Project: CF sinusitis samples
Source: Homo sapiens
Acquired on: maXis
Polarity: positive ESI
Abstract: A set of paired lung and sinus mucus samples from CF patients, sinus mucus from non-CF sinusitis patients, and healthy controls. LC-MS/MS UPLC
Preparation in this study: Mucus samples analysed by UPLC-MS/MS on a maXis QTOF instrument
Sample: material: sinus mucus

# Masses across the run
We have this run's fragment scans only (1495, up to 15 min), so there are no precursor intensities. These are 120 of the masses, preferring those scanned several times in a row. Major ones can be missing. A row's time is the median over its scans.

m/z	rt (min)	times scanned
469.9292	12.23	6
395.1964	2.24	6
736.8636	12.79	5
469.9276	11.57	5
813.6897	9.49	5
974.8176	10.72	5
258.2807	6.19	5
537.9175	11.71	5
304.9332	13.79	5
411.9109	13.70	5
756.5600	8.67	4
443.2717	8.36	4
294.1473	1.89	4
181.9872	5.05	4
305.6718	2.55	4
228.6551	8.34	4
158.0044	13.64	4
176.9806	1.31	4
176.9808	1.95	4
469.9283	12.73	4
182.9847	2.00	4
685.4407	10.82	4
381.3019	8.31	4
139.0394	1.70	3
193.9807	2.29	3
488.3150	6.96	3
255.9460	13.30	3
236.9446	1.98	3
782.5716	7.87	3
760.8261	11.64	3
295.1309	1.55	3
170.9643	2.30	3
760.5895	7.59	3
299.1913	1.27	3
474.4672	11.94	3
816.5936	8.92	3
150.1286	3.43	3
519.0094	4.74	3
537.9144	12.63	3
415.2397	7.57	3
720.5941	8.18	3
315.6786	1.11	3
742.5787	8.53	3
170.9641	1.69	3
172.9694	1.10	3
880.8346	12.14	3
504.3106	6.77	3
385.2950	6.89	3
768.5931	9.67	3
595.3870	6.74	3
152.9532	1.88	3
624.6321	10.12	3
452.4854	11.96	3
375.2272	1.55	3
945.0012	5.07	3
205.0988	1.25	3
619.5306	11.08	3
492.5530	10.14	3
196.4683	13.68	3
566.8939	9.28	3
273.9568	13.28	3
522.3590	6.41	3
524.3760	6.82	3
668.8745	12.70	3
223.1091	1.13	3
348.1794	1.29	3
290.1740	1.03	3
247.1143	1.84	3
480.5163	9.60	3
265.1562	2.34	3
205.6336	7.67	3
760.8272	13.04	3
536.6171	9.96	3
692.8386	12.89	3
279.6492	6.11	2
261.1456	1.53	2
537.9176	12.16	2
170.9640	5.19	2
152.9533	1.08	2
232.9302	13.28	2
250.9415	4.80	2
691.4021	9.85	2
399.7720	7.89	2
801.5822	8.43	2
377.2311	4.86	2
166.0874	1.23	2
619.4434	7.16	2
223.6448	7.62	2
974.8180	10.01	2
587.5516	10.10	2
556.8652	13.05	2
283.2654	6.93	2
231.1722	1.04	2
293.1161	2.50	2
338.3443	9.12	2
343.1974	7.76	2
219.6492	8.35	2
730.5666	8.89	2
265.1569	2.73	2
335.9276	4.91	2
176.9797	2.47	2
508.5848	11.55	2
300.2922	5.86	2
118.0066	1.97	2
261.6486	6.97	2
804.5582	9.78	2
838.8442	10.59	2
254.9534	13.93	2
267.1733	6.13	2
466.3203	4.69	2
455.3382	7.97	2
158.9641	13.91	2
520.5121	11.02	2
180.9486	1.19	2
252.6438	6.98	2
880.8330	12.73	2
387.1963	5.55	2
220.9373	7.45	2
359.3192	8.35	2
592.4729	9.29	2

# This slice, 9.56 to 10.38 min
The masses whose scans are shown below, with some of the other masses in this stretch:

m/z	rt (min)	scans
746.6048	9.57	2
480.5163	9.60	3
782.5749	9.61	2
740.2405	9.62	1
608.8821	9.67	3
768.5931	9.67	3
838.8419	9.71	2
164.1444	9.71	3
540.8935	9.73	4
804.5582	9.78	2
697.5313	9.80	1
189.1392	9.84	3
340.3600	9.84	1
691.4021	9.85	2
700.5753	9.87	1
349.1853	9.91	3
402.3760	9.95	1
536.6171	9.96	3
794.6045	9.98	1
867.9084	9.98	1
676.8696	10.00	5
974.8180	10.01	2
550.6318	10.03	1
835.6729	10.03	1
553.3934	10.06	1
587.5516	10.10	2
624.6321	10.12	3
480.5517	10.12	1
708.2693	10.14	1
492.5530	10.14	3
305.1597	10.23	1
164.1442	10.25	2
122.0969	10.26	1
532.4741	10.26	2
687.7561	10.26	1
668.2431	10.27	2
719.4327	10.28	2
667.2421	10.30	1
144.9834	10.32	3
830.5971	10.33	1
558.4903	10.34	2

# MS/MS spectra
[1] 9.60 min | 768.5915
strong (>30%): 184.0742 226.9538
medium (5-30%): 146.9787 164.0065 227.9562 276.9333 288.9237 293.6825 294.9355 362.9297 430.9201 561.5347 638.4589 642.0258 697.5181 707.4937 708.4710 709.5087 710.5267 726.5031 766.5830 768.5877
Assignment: Ion formula probably C44H83NO7P+. This scan alone may not settle the call.

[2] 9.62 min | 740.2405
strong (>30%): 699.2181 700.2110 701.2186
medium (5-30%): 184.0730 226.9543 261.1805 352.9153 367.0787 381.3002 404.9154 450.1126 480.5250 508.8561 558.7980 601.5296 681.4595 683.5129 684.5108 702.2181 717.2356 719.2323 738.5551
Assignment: Candidate ion formulas, none certain: C24H48NNaO21P+ 0.10.

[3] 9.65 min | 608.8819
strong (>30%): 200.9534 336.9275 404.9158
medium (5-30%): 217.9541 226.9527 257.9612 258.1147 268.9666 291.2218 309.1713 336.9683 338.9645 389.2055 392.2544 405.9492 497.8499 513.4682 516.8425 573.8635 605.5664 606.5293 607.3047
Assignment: Likely inorganic or metal-containing ion.

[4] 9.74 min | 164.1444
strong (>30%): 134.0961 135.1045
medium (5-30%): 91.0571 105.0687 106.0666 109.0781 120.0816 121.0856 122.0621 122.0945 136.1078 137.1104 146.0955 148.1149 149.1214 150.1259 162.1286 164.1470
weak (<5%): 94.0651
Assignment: The ion is C11H18N+. This scan alone may not settle the call.

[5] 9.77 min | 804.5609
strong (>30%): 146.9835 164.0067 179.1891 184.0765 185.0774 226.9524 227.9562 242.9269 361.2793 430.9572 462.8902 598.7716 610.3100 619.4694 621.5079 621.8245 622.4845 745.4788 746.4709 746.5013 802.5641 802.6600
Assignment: Ion C46H79NO8P+, likely [M+H]+ of C46H78NO8P; structure open.

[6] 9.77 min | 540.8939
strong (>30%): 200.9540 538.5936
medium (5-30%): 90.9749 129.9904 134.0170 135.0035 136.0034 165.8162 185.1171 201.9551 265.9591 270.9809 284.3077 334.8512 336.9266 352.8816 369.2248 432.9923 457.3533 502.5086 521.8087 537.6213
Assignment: Likely inorganic or metal-containing ion.

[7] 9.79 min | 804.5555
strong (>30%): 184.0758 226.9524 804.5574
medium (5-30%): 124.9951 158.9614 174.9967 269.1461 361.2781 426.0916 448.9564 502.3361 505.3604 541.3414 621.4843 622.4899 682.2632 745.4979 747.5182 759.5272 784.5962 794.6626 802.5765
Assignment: PC 38:7, C46H78NO8P, [M+H]+; phosphatidylcholine by its class-specific fragments. Sum composition; the individual chains are not resolved.
Assigned peaks:
- 184.0758: C12H10NO+
- 361.2781: C26H35N+•
- 505.3604: C33H47NO3+•
- 759.5272: C44H74NO7P+•
- 804.5574: C46H79NO8P+ precursor

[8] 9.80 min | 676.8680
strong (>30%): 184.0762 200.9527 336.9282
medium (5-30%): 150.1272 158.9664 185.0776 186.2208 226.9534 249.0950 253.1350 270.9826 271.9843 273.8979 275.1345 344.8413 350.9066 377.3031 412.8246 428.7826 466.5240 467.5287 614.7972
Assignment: Likely inorganic or metal-containing ion.

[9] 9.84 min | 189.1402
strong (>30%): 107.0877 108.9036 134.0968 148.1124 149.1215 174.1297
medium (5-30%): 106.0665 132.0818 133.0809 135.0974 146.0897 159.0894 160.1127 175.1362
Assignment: Ion formula probably C12H17N2+.
Assigned peaks:
- 106.0665: C7H8N+ (C5H9N lost)
- 132.0818: C9H10N+ (C3H7N lost)
- 134.0968: C9H12N+ (C3H5N lost)
- 148.1124: C10H14N+ (C2H3N lost)
- 149.1215: C10H15N+•
- 160.1127: C11H14N+ (CH3N lost)

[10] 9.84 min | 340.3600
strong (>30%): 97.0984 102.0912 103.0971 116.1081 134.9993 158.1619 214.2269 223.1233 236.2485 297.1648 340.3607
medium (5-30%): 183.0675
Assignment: Ion formula probably C22H46NO+.

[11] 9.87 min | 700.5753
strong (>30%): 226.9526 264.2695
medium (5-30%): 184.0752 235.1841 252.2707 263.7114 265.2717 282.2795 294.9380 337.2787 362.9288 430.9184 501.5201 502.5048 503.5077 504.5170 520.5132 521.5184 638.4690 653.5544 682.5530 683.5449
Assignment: Fragments are those of a hexosylceramide. Mass fits HexCer 18:1;O2/16:0, C40H77NO8, as [M+H]+.
Assigned peaks:
- 252.2707: C17H34N+
- 264.2695: C18H34N+
- 282.2795: C18H36NO+
- 504.5170: C34H66NO+ (C6H12O7 lost)
- 520.5132: C34H66NO2+ (C6H12O6 lost)

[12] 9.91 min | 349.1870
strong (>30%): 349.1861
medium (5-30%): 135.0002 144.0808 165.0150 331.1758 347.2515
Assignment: Likely OC(CCCN1CCN(c2ncc(F)cn2)CC1)c1ccc(F)cc1 (C18H22F2N4O, [M+H]+).
Assigned peaks:
- 144.0808: C10H10N+
- 331.1758: C18H21F2N4+ (H2O lost)
- 349.1861: C18H23F2N4O+ precursor
Candidates for C18H22F2N4O [M+H]+, with the chance of each:
- OC(CCCN1CCN(c2ncc(F)cn2)CC1)c1ccc(F)cc1 0.76
- not listed 0.24

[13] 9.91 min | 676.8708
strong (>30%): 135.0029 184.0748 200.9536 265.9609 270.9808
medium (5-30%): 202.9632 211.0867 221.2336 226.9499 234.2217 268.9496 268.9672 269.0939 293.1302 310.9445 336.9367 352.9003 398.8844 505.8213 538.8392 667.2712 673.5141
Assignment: Likely inorganic or metal-containing ion.

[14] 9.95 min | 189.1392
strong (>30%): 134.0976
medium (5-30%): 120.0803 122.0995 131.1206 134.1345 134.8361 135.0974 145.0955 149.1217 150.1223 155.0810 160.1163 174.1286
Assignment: Ion formula probably C12H17N2+. This scan alone may not settle the call. Much of the strong signal is not assigned to this ion.

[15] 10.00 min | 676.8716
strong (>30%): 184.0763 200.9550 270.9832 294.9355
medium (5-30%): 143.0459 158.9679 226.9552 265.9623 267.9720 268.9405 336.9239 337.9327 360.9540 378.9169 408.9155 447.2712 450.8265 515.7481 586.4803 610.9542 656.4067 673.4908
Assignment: Likely inorganic or metal-containing ion.

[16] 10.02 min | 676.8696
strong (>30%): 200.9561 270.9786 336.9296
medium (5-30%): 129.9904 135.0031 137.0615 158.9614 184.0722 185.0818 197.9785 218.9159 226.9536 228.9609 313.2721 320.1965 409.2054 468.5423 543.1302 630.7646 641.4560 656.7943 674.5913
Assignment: Likely inorganic or metal-containing ion.

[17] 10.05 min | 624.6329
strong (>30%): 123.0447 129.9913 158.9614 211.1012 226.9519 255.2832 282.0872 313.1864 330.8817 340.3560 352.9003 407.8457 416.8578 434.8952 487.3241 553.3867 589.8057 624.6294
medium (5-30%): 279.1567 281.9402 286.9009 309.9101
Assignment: Ion formula probably C40H82NO3+. This scan alone may not settle the call. Much of the strong signal is not assigned to this ion.

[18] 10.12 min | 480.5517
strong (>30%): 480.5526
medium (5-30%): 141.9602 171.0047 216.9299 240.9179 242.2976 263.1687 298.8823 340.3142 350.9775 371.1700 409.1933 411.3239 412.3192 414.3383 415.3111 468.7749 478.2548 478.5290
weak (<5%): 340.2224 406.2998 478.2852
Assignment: Ion formula probably C33H70N+. This scan alone may not settle the call.

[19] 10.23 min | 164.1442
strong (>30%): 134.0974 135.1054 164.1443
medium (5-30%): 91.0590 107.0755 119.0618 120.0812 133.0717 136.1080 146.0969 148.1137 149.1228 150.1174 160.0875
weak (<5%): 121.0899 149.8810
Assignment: Ion C11H18N+, likely [M+H]+ of C11H17N; structure open. This scan alone may not settle the call.
Assigned peaks:
- 120.0812: C8H10N+ (C3H8 lost)
- 134.0974: C9H12N+ (C2H6 lost)
- 135.1054: C9H13N+•
- 148.1137: C10H14N+ (CH4 lost)
- 164.1443: C11H18N+ precursor

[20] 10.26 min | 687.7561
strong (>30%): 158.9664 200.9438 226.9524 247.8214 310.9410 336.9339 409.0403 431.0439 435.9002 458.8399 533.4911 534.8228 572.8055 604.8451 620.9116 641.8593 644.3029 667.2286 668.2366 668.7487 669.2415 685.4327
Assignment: Likely inorganic or metal-containing ion.

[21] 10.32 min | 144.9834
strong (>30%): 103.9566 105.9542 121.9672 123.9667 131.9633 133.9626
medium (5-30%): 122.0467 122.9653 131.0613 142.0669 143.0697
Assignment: Likely inorganic or metal-containing ion.

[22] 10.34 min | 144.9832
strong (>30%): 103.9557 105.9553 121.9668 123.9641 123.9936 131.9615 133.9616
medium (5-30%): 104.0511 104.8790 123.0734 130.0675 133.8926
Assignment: Likely inorganic or metal-containing ion.

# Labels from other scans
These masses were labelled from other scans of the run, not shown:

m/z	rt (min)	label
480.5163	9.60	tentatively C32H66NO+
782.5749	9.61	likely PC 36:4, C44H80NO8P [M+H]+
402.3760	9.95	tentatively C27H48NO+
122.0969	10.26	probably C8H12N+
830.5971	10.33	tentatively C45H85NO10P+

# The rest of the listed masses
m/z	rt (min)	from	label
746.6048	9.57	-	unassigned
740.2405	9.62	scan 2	unassigned
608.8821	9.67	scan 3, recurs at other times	probably an inorganic or metal-containing ion (perhaps background, or a peak's tail)
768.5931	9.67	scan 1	tentatively C44H83NO7P+
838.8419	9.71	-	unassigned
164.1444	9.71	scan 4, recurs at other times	probably C11H18N+ (perhaps background, or a peak's tail)
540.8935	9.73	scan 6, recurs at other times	probably an inorganic or metal-containing ion (perhaps background, or a peak's tail)
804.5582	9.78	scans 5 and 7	PC 38:7, C46H78NO8P [M+H]+
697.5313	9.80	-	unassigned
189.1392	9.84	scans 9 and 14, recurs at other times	tentatively C12H17N2+ (perhaps background, or a peak's tail)
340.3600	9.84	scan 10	tentatively C22H46NO+
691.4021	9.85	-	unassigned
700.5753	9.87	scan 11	HexCer 18:1;O2/16:0, C40H77NO8 [M+H]+
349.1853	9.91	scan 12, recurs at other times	likely OC(CCCN1CCN(c2ncc(F)cn2)CC1)c1ccc(F)cc1, C18H22F2N4O [M+H]+ (perhaps background, or a peak's tail)
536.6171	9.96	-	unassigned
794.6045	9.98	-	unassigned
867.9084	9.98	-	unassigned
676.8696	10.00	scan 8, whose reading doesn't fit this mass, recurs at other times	unassigned (perhaps background, or a peak's tail)
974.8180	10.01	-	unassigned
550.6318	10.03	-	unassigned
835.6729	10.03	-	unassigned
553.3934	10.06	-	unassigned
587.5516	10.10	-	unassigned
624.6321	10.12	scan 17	tentatively C40H82NO3+ (the spectrum may be mixed)
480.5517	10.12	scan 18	tentatively C33H70N+
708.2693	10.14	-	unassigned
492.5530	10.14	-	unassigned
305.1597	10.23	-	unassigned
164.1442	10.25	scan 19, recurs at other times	probably C11H17N [M+H]+ (perhaps background, or a peak's tail)
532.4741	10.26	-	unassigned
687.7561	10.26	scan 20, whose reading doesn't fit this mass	unassigned
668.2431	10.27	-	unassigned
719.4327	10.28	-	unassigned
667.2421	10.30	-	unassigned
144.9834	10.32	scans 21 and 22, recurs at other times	probably an inorganic or metal-containing ion (perhaps background, or a peak's tail)
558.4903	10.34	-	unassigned